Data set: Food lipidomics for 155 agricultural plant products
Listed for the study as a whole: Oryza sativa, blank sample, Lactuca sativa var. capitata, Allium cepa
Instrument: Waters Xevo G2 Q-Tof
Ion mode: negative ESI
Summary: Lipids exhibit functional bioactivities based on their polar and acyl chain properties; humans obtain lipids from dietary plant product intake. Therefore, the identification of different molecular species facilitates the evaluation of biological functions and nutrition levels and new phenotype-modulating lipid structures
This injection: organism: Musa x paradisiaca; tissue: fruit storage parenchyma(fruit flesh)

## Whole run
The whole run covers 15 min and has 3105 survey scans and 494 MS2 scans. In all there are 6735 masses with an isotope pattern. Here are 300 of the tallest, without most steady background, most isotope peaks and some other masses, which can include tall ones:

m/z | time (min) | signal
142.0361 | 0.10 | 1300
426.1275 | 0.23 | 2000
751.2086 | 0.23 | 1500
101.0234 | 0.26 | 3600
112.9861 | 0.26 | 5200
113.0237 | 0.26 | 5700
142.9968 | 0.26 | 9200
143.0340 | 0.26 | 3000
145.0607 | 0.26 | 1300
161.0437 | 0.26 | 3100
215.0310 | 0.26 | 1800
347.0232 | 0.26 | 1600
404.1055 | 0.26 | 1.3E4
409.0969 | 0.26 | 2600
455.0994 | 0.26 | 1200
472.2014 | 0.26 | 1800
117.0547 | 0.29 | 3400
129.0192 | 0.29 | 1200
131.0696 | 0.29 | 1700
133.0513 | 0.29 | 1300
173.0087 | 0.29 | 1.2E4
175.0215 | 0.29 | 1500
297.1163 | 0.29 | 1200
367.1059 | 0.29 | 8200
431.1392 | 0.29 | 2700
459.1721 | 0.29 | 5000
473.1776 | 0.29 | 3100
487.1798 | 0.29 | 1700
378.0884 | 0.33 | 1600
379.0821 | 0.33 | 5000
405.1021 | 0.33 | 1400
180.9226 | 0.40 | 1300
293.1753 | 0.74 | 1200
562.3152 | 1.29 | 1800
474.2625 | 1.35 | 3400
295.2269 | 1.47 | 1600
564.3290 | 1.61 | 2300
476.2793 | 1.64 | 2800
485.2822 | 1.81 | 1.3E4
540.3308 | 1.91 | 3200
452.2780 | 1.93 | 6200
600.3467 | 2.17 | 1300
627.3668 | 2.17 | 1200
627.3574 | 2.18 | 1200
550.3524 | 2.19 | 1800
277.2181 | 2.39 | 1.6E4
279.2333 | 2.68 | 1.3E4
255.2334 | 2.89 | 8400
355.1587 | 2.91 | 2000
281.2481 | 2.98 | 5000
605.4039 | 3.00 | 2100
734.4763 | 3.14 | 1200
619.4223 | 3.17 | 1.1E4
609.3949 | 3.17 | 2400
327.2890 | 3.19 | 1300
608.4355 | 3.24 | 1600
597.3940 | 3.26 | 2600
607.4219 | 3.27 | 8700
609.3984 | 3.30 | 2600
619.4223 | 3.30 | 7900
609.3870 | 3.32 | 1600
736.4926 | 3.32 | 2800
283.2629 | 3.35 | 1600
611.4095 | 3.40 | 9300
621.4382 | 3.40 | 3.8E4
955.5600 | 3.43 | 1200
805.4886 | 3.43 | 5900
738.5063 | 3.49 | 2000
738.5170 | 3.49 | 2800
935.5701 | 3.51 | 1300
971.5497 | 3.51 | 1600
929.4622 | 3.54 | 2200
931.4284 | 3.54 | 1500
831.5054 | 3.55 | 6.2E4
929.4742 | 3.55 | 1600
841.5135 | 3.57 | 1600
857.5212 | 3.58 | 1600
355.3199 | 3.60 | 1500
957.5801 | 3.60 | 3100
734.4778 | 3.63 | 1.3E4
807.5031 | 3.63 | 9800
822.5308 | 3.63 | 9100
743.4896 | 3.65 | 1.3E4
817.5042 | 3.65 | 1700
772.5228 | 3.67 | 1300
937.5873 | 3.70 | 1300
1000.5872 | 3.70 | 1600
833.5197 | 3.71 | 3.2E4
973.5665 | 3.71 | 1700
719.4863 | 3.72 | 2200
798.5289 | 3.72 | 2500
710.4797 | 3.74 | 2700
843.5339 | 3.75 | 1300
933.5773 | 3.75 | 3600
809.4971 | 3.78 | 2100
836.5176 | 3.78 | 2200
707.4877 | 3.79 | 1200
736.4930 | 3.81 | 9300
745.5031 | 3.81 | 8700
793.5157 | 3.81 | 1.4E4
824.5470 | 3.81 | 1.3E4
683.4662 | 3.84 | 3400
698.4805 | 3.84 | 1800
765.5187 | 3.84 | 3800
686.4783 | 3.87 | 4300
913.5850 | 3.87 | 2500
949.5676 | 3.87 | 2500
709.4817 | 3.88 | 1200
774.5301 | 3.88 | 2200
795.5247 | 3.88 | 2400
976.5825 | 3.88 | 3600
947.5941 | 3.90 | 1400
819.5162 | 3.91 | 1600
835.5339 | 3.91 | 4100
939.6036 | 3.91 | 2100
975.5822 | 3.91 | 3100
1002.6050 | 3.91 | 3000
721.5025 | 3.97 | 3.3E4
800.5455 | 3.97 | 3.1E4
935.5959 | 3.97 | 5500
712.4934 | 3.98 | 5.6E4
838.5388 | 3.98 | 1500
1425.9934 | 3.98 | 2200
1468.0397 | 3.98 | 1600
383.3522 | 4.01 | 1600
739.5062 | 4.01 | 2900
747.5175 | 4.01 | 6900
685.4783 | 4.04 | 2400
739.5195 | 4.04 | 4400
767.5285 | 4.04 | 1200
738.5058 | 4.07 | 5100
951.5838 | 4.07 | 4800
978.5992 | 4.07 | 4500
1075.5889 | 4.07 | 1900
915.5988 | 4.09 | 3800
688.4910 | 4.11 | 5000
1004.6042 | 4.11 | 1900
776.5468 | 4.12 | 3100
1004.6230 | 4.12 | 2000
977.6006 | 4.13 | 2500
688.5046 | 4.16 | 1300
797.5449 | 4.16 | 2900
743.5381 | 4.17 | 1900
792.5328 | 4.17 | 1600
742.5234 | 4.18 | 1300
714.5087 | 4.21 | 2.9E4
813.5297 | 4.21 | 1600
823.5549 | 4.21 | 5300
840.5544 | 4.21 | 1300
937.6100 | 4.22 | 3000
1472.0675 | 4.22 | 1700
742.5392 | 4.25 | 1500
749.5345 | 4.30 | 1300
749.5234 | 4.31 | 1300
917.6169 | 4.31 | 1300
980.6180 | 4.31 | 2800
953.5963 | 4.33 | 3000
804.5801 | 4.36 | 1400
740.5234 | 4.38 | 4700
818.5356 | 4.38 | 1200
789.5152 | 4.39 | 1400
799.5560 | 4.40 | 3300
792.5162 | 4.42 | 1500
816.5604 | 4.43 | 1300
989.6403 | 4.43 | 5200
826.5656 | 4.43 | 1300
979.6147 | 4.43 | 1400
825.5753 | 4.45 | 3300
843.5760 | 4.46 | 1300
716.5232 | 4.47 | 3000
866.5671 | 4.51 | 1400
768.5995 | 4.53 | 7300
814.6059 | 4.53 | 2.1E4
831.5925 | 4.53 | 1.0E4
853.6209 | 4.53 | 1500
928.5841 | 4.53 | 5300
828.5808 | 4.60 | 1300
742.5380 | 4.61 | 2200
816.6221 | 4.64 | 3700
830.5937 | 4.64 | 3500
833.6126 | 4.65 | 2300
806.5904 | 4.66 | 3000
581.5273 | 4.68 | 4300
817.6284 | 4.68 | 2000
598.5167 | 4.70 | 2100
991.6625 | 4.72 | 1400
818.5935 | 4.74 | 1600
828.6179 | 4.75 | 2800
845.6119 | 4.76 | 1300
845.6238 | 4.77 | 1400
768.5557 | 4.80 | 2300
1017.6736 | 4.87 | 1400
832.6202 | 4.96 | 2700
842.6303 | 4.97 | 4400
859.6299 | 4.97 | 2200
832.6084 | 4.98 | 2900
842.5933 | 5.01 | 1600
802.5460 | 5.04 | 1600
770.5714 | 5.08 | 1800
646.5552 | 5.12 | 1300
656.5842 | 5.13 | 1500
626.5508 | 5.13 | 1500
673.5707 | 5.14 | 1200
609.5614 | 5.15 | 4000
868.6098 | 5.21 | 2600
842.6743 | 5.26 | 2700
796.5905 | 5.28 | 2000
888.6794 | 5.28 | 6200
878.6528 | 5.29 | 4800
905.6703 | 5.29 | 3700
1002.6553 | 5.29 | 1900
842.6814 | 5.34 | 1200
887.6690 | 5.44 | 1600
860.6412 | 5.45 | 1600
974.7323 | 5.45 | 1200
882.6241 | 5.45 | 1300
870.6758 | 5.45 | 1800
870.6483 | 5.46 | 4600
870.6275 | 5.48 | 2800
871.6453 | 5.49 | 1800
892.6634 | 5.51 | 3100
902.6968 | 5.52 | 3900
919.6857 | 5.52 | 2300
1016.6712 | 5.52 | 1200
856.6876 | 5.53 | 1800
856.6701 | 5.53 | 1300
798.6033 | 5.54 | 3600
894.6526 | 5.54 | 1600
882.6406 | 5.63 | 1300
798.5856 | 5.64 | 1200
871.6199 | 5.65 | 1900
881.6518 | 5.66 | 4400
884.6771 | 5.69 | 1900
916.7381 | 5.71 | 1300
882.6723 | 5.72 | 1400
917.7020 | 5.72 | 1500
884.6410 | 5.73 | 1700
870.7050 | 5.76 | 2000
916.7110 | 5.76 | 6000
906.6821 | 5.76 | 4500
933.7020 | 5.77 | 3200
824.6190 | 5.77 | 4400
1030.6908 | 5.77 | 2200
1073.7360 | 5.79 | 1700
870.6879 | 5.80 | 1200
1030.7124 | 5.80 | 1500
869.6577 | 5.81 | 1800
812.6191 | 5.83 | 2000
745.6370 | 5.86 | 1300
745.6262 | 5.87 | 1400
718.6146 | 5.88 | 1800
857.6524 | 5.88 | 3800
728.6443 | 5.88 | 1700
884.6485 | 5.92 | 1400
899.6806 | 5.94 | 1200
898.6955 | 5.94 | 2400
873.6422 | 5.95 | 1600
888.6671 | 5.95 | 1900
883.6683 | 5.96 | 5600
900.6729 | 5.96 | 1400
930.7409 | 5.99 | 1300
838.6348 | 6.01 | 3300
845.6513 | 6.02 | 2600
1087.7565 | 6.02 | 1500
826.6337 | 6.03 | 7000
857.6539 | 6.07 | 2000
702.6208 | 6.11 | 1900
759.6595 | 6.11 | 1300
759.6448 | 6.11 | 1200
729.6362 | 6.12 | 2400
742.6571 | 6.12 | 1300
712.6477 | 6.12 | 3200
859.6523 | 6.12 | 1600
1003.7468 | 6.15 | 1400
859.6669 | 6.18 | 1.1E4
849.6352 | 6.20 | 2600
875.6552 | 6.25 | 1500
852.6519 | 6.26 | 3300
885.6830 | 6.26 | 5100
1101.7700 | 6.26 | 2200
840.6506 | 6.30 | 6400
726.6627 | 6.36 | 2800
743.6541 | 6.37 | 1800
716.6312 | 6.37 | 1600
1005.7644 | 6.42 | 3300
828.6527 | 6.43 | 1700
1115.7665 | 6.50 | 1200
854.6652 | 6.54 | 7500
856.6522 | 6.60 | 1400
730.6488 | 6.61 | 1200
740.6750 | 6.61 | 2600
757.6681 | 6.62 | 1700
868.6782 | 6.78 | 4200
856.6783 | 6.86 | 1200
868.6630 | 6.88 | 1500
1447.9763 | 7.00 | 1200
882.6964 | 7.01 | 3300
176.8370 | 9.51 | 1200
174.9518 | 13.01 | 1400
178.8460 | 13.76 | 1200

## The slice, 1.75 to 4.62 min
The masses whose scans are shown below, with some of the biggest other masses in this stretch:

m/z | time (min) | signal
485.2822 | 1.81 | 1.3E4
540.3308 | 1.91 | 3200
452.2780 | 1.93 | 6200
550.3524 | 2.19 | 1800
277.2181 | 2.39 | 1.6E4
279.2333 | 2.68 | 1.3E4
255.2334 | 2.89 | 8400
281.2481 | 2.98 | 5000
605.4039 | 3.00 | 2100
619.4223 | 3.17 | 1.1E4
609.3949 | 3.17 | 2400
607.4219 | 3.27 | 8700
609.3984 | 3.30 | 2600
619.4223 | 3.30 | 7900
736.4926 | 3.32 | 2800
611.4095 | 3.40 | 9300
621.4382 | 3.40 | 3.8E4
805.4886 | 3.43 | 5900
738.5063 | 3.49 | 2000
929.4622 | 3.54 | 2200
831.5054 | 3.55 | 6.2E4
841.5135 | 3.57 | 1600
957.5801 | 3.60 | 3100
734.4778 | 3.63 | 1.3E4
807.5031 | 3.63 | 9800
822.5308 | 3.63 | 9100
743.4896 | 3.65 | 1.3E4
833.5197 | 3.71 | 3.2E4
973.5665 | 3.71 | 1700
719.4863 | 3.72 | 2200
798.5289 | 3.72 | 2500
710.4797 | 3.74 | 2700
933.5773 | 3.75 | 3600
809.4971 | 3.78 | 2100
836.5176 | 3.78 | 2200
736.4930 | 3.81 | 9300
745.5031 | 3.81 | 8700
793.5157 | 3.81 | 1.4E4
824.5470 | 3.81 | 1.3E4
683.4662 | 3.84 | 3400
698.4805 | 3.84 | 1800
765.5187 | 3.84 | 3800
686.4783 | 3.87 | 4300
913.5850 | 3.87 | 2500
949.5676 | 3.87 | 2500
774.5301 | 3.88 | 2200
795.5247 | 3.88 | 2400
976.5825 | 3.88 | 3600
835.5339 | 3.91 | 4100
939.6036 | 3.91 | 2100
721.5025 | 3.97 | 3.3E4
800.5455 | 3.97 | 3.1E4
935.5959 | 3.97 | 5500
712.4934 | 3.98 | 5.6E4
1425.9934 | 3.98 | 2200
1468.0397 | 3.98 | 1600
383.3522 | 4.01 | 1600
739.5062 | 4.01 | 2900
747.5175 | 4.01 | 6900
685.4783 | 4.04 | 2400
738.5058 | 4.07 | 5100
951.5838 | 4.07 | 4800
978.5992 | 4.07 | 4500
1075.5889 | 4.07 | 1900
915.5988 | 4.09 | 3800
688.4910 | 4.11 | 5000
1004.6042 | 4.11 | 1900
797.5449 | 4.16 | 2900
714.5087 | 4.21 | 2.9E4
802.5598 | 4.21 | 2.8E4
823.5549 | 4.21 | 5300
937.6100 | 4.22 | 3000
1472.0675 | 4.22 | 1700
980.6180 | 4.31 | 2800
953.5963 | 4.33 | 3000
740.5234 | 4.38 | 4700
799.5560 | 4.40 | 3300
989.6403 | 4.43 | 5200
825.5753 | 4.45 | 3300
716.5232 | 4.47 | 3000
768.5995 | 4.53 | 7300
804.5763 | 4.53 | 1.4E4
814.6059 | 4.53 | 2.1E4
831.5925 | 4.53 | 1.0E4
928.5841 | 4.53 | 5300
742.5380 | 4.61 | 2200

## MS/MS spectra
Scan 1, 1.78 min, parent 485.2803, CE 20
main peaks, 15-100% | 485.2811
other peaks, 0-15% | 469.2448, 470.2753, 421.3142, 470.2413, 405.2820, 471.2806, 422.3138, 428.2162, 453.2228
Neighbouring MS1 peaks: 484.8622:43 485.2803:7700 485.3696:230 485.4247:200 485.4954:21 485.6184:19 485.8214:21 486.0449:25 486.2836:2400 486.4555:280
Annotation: Ion formula probably C29H42O4P-. A better scan would help confirm this.

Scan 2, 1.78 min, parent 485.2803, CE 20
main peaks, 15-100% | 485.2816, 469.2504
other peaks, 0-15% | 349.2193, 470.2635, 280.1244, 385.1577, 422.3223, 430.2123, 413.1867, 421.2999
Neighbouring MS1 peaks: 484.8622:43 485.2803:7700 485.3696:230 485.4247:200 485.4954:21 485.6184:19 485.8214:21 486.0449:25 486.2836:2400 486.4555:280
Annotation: Tentatively CC(C)(C)c1cc2c(c(C(C)(C)C)c1)OP(=O)(O)Oc1c(cc(C(C)(C)C)cc1C(C)(C)C)C2 (C29H43O4P, [M-H]-). A better scan would help confirm this.
Assigned peaks:
m/z 280.1244 C15H21O3P-•
m/z 385.1577 C22H26O4P-
m/z 413.1867 C24H30O4P- loss of C5H12
m/z 469.2504 C28H38O4P- loss of CH4
m/z 485.2816 C29H42O4P- precursor
Ranked candidates for C29H43O4P [M-H]-:
CC(C)(C)c1cc2c(c(C(C)(C)C)c1)OP(=O)(O)Oc1c(cc(C(C)(C)C)cc1C(C)(C)C)C2, p=0.58
not listed, p=0.42

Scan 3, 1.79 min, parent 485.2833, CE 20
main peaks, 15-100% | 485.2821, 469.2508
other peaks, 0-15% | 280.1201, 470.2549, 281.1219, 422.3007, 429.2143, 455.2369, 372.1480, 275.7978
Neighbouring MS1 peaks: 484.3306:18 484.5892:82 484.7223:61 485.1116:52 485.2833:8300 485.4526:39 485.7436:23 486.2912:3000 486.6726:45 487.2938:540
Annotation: Tentatively CC(C)(C)c1cc2c(c(C(C)(C)C)c1)OP(=O)(O)Oc1c(cc(C(C)(C)C)cc1C(C)(C)C)C2 (C29H43O4P, [M-H]-). A better scan would help confirm this.
Assigned peaks:
m/z 455.2369 C27H36O4P- loss of C2H6
m/z 469.2508 C28H38O4P- loss of CH4
m/z 485.2821 C29H42O4P- precursor
Ranked candidates for C29H43O4P [M-H]-:
CC(C)(C)c1cc2c(c(C(C)(C)C)c1)OP(=O)(O)Oc1c(cc(C(C)(C)C)cc1C(C)(C)C)C2, p=0.58
not listed, p=0.42

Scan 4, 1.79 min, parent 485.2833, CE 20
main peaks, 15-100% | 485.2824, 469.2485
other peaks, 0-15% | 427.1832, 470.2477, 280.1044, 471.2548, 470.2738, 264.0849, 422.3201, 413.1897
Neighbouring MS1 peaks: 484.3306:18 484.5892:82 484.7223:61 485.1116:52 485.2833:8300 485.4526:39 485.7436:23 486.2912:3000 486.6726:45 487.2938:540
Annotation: Tentatively CC(C)(C)c1cc2c(c(C(C)(C)C)c1)OP(=O)(O)Oc1c(cc(C(C)(C)C)cc1C(C)(C)C)C2 (C29H43O4P, [M-H]-). A better scan would help confirm this.
Assigned peaks:
m/z 413.1897 C24H30O4P- loss of C5H12
m/z 469.2485 C28H38O4P- loss of CH4
m/z 485.2824 C29H42O4P- precursor
Ranked candidates for C29H43O4P [M-H]-:
CC(C)(C)c1cc2c(c(C(C)(C)C)c1)OP(=O)(O)Oc1c(cc(C(C)(C)C)cc1C(C)(C)C)C2, p=0.58
not listed, p=0.42

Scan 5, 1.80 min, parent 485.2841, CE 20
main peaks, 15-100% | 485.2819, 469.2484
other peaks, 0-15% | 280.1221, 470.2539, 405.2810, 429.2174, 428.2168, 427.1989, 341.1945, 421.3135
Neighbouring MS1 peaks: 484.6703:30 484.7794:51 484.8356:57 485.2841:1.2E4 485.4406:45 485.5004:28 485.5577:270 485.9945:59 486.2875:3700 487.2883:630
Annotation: Tentatively CC(C)(C)c1cc2c(c(C(C)(C)C)c1)OP(=O)(O)Oc1c(cc(C(C)(C)C)cc1C(C)(C)C)C2 (C29H43O4P, [M-H]-). A better scan would help confirm this.
Assigned peaks:
m/z 280.1221 C15H21O3P-•
m/z 429.2174 C25H34O4P- loss of C4H8
m/z 469.2484 C28H38O4P- loss of CH4
m/z 485.2819 C29H42O4P- precursor
Ranked candidates for C29H43O4P [M-H]-:
CC(C)(C)c1cc2c(c(C(C)(C)C)c1)OP(=O)(O)Oc1c(cc(C(C)(C)C)cc1C(C)(C)C)C2, p=0.58
not listed, p=0.42

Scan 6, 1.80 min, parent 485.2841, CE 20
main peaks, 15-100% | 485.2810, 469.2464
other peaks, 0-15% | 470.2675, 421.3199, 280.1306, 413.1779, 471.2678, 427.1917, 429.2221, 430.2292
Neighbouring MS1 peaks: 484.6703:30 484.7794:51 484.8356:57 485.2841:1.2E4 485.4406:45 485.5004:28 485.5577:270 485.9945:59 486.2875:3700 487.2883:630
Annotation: Ion formula probably C29H42O4P-. A better scan would help confirm this.

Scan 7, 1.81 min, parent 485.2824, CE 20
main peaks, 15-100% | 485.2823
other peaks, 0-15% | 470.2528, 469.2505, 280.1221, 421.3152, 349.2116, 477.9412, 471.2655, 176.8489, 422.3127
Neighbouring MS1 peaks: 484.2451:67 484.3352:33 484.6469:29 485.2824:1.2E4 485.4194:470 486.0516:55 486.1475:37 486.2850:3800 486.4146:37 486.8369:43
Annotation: Ion formula probably C29H42O4P-. A better scan would help confirm this.

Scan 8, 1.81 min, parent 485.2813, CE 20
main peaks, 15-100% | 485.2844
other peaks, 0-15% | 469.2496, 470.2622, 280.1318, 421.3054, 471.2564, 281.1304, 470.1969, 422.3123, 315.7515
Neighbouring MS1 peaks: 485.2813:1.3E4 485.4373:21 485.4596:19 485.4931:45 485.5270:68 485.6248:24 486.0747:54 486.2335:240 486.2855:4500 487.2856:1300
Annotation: Ion formula probably C29H42O4P-. A better scan would help confirm this.

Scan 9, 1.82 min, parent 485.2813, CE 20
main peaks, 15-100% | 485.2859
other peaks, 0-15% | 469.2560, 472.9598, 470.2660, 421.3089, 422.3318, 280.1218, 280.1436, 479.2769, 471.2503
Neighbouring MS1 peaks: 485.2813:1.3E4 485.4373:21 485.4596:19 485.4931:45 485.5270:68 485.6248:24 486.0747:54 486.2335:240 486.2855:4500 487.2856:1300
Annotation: Ion formula probably C29H42O4P-. A better scan would help confirm this.

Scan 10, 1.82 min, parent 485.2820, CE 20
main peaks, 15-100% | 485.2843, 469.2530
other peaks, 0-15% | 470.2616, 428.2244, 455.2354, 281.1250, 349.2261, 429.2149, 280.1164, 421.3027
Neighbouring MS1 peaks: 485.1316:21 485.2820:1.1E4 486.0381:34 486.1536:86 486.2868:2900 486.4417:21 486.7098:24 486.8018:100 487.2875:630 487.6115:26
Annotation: Tentatively CC(C)(C)c1cc2c(c(C(C)(C)C)c1)OP(=O)(O)Oc1c(cc(C(C)(C)C)cc1C(C)(C)C)C2 (C29H43O4P, [M-H]-). A better scan would help confirm this.
Assigned peaks:
m/z 455.2354 C27H36O4P- loss of C2H6
m/z 469.2530 C28H38O4P- loss of CH4
m/z 470.2616 C28H39O4P-•
m/z 485.2843 C29H42O4P- precursor
Ranked candidates for C29H43O4P [M-H]-:
CC(C)(C)c1cc2c(c(C(C)(C)C)c1)OP(=O)(O)Oc1c(cc(C(C)(C)C)cc1C(C)(C)C)C2, p=0.58
not listed, p=0.42

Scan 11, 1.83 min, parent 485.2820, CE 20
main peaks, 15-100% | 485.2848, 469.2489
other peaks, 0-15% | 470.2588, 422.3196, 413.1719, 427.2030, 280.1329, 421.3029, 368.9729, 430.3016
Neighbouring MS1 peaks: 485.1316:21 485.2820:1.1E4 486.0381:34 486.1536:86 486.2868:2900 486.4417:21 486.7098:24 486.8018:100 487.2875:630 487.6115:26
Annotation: Tentatively CC(C)(C)c1cc2c(c(C(C)(C)C)c1)OP(=O)(O)Oc1c(cc(C(C)(C)C)cc1C(C)(C)C)C2 (C29H43O4P, [M-H]-). A better scan would help confirm this.
Assigned peaks:
m/z 427.2030 C25H32O4P- loss of C4H10
m/z 469.2489 C28H38O4P- loss of CH4
m/z 470.2588 C28H39O4P-•
m/z 485.2848 C29H42O4P- precursor
Ranked candidates for C29H43O4P [M-H]-:
CC(C)(C)c1cc2c(c(C(C)(C)C)c1)OP(=O)(O)Oc1c(cc(C(C)(C)C)cc1C(C)(C)C)C2, p=0.58
not listed, p=0.42

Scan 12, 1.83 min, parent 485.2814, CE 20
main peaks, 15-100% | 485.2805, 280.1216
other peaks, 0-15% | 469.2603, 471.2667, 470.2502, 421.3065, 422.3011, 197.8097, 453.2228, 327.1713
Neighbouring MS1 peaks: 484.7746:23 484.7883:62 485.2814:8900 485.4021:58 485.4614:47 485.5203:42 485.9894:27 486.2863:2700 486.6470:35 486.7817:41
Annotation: Tentatively CC(C)(C)c1cc2c(c(C(C)(C)C)c1)OP(=O)(O)Oc1c(cc(C(C)(C)C)cc1C(C)(C)C)C2 (C29H43O4P, [M-H]-). A better scan would help confirm this.
Assigned peaks:
m/z 280.1216 C15H21O3P-•
m/z 327.1713 C17H28O4P-
m/z 471.2667 C28H40O4P- loss of CH2
m/z 485.2805 C29H42O4P- precursor
Ranked candidates for C29H43O4P [M-H]-:
CC(C)(C)c1cc2c(c(C(C)(C)C)c1)OP(=O)(O)Oc1c(cc(C(C)(C)C)cc1C(C)(C)C)C2, p=0.58
not listed, p=0.42

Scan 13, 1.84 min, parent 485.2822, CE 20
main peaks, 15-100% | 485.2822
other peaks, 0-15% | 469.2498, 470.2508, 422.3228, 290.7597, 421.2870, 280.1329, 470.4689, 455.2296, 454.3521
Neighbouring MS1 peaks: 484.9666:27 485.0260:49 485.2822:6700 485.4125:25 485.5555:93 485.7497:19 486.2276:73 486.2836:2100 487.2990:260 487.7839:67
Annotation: Ion formula probably C29H42O4P-. A better scan would help confirm this.

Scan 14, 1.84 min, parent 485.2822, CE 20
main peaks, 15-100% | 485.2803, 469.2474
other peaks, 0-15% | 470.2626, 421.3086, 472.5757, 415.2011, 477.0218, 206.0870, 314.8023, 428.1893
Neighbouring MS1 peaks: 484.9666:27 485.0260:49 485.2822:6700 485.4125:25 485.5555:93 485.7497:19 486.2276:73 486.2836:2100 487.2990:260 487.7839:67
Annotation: Ion formula probably C29H42O4P-. A better scan would help confirm this.

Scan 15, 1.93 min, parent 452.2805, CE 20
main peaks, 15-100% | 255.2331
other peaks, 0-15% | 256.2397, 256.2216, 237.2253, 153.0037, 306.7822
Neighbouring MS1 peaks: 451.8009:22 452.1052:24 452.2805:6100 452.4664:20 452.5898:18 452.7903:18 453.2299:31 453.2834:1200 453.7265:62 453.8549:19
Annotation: Likely the lipid LPE 16:0 (C21H44NO7P, [M-H]-).
Assigned peaks:
m/z 255.2331 C16H31O2-

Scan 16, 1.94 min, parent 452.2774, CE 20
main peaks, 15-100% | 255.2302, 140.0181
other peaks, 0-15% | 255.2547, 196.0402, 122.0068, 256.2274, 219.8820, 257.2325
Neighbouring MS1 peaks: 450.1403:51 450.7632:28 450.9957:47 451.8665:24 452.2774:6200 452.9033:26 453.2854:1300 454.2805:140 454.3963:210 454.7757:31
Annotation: Ion formula probably C21H43NO7P-. A better scan would help confirm this.

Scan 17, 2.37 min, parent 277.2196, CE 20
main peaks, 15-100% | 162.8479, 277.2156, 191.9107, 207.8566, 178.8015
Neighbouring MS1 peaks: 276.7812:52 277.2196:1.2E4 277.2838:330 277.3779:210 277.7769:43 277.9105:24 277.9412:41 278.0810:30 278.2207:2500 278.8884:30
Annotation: Ion formula probably C18H29O2-. A better scan would help confirm this. Much of the strong signal is not assigned to this ion.

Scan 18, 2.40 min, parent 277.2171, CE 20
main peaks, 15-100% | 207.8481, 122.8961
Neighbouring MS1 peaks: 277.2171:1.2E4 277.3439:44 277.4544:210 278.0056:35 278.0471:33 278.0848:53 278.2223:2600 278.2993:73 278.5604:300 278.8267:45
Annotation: Ion formula probably C18H29O2-. A better scan would help confirm this.

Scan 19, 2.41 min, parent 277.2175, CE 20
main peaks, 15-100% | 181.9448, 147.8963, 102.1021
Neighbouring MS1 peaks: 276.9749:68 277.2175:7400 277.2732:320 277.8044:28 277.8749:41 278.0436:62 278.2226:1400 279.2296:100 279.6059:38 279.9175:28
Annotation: Ion formula probably C18H29O2-. Much of the strong signal is not assigned to this ion.

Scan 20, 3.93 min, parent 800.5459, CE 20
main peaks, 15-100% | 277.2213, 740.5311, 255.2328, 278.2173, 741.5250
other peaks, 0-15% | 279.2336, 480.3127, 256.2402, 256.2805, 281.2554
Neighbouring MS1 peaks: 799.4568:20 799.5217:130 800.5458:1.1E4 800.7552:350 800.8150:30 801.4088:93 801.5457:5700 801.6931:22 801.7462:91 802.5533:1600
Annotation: The ion is C43H79NO10P-.

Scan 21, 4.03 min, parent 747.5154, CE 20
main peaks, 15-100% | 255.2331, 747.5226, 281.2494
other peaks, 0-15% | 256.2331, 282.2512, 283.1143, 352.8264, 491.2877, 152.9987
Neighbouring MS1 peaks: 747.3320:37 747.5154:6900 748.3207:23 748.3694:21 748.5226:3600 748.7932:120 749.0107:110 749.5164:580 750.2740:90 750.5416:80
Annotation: Ion formula probably C40H76O10P-.
Assigned peaks:
m/z 255.2331 C16H31O2-
m/z 281.2494 C18H33O2-
m/z 283.1143 C21H15O-
m/z 747.5226 C40H76O10P- precursor

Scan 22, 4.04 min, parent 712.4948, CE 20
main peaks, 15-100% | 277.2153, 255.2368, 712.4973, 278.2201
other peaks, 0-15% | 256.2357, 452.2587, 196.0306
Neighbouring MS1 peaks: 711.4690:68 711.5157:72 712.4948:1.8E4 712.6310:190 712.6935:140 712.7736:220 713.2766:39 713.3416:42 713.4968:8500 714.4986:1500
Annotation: Ion C39H71NO8P-, likely [M-H]- of C39H72NO8P; structure open. A better scan would help confirm this.
Assigned peaks:
m/z 277.2153 C18H29O2-
m/z 452.2587 C24H39NO5P-
m/z 712.4973 C39H71NO8P- precursor
Ranked candidates for C39H72NO8P [M-H]-:
CCC=CCC=CCC=CCCCCCCCC(=O)OCC(O)COP(=O)(O)OCCNC(=O)CCCCCCCCCCCCCCC, p=0.09
not listed, p=0.91

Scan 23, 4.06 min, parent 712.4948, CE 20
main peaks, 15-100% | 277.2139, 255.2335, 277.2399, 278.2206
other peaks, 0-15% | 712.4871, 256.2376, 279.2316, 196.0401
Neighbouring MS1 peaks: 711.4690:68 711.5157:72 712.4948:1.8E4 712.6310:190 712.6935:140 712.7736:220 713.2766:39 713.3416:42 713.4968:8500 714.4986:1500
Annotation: The ion is C39H71NO8P-. A better scan would help confirm this. Much of the strong signal is not assigned to this ion.

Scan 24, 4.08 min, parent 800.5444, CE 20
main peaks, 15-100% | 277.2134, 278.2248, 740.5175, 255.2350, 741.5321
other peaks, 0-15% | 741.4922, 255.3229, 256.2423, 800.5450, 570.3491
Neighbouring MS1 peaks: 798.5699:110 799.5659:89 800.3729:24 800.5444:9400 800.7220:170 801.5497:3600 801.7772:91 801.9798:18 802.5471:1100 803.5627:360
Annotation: The ion is C43H79NO10P-.

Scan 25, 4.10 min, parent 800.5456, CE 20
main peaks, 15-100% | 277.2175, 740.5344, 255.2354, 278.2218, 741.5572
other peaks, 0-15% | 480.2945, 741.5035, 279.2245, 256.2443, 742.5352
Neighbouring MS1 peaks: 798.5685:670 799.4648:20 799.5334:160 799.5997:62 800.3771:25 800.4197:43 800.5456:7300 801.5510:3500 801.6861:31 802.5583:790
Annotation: Ion C43H79NO10P-, likely [M+HCOO]- of C42H78NO8P; structure open. A better scan would help confirm this.
Assigned peaks:
m/z 277.2175 C18H29O2-
m/z 480.2945 C26H42NO7-
m/z 741.5035 C41H74O9P- loss of C2H5NO
m/z 742.5352 C41H77NO8P- loss of C2H2O2

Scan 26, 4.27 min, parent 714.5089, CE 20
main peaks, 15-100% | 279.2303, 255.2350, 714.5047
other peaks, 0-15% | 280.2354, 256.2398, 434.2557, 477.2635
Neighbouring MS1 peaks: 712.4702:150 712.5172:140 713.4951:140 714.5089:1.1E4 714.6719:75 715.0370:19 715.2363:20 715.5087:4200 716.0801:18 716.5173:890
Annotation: Ion C39H73NO8P-, likely [M-H]- of C39H74NO8P; structure open. A better scan would help confirm this.
Assigned peaks:
m/z 279.2303 C18H31O2-
m/z 477.2635 C23H42O8P-
m/z 714.5047 C39H73NO8P- precursor

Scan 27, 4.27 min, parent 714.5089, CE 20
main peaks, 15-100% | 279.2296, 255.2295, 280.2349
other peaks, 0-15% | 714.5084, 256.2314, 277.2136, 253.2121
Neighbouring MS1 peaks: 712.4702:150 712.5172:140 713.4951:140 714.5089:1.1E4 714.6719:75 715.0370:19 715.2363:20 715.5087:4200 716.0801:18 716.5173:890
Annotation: The ion is C39H73NO8P-. A better scan would help confirm this. Much of the strong signal is not assigned to this ion.

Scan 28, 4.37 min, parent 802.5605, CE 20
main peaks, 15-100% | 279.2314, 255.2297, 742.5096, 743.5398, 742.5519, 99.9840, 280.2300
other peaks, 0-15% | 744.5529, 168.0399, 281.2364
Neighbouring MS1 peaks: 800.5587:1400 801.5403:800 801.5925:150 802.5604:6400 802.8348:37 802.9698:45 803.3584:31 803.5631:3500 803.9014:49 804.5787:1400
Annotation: Likely the lipid PC 34:2 (C42H80NO8P, [M+HCOO]-).
Assigned peaks:
m/z 279.2314 C18H31O2-
m/z 742.5096 C41H75O9P-•
m/z 744.5529 C41H79NO8P- loss of C2H2O2

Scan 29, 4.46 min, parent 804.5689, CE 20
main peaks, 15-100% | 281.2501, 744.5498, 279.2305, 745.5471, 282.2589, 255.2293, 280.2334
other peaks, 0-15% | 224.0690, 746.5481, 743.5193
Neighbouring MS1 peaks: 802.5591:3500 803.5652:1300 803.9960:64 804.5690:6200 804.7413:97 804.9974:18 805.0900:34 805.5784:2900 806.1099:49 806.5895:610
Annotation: Likely the lipid PC 34:2 (C42H80NO8P, [M+HCOO]-). The selected precursor is its M+2 isotope peak.

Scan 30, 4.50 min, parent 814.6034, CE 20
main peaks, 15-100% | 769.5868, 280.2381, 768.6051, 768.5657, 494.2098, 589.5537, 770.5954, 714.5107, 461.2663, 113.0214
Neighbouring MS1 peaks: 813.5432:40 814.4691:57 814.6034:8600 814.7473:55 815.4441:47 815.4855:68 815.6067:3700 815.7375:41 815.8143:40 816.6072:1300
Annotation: Ion formula probably C45H84NO11-.
Assigned peaks:
m/z 589.5537 C39H73O3-
m/z 714.5107 C39H72NO10-
m/z 768.5657 C43H78NO10- loss of C2H6O
m/z 769.5868 C44H81O10- loss of CH3NO
m/z 770.5954 C44H82O10-•

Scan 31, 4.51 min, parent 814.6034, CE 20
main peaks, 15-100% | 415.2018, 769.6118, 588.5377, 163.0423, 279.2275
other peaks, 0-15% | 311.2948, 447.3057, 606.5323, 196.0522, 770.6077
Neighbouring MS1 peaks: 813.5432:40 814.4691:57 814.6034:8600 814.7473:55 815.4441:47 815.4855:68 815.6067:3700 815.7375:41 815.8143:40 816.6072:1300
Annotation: The ion is C45H84NO11-. A better scan would help confirm this.
Assigned peaks:
m/z 196.0522 C13H8O2-•
m/z 311.2948 C20H39O2-
m/z 415.2018 C23H29NO6-•
m/z 447.3057 C34H39-
m/z 588.5377 C38H70NO3-
m/z 606.5323 C34H72NO7-
m/z 769.6118 C44H83NO9-•

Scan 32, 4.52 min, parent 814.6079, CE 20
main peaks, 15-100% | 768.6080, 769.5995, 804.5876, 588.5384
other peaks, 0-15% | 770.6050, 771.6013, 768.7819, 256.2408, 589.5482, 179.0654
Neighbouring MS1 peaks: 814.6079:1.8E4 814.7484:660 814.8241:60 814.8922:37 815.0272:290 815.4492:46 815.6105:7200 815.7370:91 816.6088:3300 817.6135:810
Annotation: The ion is C45H84NO11-. A better scan would help confirm this.

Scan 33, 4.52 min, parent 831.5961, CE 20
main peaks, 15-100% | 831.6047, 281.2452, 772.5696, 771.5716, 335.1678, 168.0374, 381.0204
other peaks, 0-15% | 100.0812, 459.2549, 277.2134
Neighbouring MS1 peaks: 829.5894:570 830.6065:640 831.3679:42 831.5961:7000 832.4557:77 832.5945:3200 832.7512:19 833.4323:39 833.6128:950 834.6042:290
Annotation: Elutes with scan 30, and together they fit one molecule, C44H83NO9, as [M+HCOO]- there and [M+NO3]- here. From this scan alone: Ion formula probably C45H85NO10P-. The selected precursor is its M+1 isotope peak.

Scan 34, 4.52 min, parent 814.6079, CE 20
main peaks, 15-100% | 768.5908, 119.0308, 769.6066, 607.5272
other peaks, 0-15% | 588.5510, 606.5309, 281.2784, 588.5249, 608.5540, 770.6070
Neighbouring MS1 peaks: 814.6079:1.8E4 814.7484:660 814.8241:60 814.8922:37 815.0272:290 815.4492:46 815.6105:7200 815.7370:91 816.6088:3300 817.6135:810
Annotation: Ion formula probably C45H84NO11-. A better scan would help confirm this.

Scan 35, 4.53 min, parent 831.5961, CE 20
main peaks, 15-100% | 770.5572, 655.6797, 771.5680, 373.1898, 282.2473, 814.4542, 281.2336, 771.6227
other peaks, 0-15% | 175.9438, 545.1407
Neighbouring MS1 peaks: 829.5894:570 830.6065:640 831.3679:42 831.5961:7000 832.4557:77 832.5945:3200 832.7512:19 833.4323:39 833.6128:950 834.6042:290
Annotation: Elutes with scan 30, and the two masses fit one molecule, C44H83NO9, as [M+HCOO]- there and [M+NO3]- here. Without that clue: Ion formula probably C45H85NO10P-. The selected precursor is its M+1 isotope peak.

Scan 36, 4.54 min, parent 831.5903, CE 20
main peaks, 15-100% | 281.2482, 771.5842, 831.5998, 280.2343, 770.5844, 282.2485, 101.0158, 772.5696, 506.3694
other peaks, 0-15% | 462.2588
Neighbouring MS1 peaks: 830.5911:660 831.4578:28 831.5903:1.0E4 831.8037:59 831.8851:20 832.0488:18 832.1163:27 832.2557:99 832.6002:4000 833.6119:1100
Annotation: Comes out with scan 30, and the two masses fit one molecule, C44H83NO9, as [M+HCOO]- there and [M+NO3]- here. From this scan alone: Tentatively the lipid PC 36:2 (C44H84NO8P, [M+HCOO]-). The selected precursor is its M+1 isotope peak.

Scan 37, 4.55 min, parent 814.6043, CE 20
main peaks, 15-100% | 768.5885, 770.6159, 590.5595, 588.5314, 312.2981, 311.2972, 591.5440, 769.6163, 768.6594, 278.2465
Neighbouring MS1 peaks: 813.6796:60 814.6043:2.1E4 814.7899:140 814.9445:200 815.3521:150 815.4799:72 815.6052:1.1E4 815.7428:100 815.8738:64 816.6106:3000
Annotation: Ion formula probably C45H84NO11-.
Assigned peaks:
m/z 278.2465 C18H32NO-
m/z 311.2972 C20H39O2-
m/z 770.6159 C44H84NO9- loss of CO2

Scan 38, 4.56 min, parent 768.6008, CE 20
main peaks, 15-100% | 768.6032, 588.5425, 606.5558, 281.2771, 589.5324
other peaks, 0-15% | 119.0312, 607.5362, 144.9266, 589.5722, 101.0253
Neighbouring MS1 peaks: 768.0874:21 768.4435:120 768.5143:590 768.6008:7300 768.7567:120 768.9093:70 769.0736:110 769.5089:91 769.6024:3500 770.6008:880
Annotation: Elutes with scan 30, and the two masses fit one molecule, C44H83NO9, as [M+HCOO]- there and [M-H]- here. So this ion is probably C44H82NO9-.

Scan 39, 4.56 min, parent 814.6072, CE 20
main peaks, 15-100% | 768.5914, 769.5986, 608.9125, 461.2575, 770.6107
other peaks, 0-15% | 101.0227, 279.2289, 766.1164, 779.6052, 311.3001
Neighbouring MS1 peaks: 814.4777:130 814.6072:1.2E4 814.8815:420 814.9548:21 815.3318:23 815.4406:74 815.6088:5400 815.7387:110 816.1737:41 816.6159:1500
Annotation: Ion formula probably C45H84NO11-. A better scan would help confirm this. Much of the strong signal is not assigned to this ion.

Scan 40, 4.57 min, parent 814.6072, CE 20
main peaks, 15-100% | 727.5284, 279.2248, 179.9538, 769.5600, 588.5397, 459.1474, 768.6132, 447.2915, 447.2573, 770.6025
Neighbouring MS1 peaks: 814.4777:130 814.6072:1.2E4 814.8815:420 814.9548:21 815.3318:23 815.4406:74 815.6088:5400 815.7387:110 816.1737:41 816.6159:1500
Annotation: Ion formula probably C45H84NO11-.
Assigned peaks:
m/z 447.2573 C22H39O9-
m/z 447.2915 C30H39O3-
m/z 588.5397 C38H70NO3-
m/z 727.5284 C40H73NO10-•

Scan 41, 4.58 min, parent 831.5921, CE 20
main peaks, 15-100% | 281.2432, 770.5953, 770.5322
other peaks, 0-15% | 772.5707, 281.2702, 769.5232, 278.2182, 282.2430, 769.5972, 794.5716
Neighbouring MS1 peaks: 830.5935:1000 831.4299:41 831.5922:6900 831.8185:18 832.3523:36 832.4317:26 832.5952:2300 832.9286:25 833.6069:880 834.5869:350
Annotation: Elutes with scan 30, and together they fit one molecule, C44H83NO9, as [M+HCOO]- there and [M+NO3]- here. Going by this scan only: Ion formula probably C45H85NO10P-. The selected precursor is its M+1 isotope peak.

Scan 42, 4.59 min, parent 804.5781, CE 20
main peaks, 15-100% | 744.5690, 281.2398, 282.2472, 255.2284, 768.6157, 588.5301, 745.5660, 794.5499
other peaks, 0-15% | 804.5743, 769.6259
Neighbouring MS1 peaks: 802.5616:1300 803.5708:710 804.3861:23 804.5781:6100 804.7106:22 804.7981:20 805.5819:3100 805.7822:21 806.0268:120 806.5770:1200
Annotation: Elutes with scan 30, and the two masses fit one molecule, C44H83NO9, as [M+HCOO]- there and [M+Cl]- here. Without that clue: Tentatively the lipid PC 34:1 (C42H82NO8P, [M+HCOO]-).

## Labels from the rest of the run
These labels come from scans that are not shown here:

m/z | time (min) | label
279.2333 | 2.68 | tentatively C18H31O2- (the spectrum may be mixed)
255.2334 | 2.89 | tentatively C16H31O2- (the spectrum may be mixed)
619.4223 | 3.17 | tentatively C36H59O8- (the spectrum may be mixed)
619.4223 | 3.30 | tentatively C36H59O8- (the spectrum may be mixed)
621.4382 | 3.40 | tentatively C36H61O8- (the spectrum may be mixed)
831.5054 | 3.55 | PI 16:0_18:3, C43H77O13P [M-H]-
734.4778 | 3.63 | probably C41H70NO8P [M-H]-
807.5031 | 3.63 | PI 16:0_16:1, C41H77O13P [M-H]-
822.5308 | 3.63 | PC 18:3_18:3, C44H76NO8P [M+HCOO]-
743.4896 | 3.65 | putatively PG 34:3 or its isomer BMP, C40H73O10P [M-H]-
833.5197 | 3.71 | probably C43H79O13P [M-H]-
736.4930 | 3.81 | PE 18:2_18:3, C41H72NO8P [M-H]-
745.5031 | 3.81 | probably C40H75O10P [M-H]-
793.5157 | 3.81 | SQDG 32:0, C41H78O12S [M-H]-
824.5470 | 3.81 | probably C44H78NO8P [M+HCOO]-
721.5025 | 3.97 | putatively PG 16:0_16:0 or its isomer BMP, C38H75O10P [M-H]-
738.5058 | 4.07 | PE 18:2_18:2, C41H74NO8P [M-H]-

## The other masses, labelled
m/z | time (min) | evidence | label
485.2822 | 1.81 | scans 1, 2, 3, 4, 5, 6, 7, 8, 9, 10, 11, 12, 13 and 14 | tentatively CC(C)(C)c1cc2c(c(C(C)(C)C)c1)OP(=O)(O)Oc1c(cc(C(C)(C)C)cc1C(C)(C)C)C2, C29H43O4P [M-H]-, usually a lab contaminant
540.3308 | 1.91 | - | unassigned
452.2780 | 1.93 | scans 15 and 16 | likely LPE 16:0, C21H44NO7P [M-H]-
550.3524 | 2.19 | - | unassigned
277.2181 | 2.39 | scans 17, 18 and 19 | tentatively C18H29O2- (the spectrum may be mixed)
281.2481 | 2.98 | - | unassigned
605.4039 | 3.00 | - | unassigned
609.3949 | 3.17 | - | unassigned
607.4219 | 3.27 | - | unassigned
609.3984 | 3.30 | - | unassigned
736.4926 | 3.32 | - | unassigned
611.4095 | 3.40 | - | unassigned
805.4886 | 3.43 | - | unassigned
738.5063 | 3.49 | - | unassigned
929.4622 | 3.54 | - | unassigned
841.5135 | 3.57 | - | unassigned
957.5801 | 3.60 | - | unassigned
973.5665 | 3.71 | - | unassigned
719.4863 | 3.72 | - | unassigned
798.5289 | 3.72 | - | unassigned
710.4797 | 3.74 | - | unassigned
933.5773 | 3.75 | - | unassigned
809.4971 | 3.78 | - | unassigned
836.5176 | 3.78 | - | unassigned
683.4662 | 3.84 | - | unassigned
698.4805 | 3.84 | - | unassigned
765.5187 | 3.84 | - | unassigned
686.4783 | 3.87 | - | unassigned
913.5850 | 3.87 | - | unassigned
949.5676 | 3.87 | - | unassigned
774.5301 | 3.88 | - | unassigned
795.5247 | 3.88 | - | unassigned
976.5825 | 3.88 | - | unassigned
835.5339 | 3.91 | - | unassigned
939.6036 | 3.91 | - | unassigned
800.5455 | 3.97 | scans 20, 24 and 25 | probably C42H78NO8P [M+HCOO]-
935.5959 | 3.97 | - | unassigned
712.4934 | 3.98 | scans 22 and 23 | probably C39H72NO8P [M-H]-
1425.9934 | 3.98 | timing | probably [2M-H]- of the molecule that gives 712.4934 (C39H72NO8P)
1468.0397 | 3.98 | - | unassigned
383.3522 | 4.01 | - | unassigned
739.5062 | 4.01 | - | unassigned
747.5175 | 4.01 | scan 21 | tentatively C40H76O10P-
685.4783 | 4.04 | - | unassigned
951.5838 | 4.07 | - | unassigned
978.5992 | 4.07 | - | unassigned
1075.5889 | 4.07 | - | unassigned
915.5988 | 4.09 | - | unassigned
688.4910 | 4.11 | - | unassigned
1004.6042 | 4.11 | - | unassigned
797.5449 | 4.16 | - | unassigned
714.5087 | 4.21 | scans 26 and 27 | probably C39H74NO8P [M-H]-
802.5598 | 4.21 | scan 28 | likely PC 34:2, C42H80NO8P [M+HCOO]-
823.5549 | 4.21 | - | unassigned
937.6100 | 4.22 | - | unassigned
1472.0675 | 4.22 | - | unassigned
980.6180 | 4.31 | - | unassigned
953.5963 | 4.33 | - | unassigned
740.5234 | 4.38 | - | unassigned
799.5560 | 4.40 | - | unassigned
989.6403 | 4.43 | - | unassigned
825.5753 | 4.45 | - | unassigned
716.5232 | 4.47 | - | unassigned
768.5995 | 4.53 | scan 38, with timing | probably [M-H]- of the molecule that gives 814.6059 (tentatively C44H83NO9)
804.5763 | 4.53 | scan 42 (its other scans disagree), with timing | tentatively PC 34:1, C42H82NO8P [M+HCOO]-, though it may just be [M+Cl]- of the molecule that gives 814.6059 (tentatively C44H83NO9)
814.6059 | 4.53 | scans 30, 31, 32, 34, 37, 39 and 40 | tentatively C45H84NO11-, which with 768.5995 and 831.5925 fits [M+HCOO]- of C44H83NO9
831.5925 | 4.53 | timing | probably [M+NO3]- of the molecule that gives 814.6059 (tentatively C44H83NO9)
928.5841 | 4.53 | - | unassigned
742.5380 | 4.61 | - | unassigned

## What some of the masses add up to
- At 3.98 min, 2 masses probably come from one molecule, C39H72NO8P: 712.4934 [M-H]- and 1425.9934 [2M-H]-.
- At 4.53 min, 3 masses probably come from one molecule, C44H83NO9: 814.6059 [M+HCOO]-, 768.5995 [M-H]- and 831.5925 [M+NO3]-.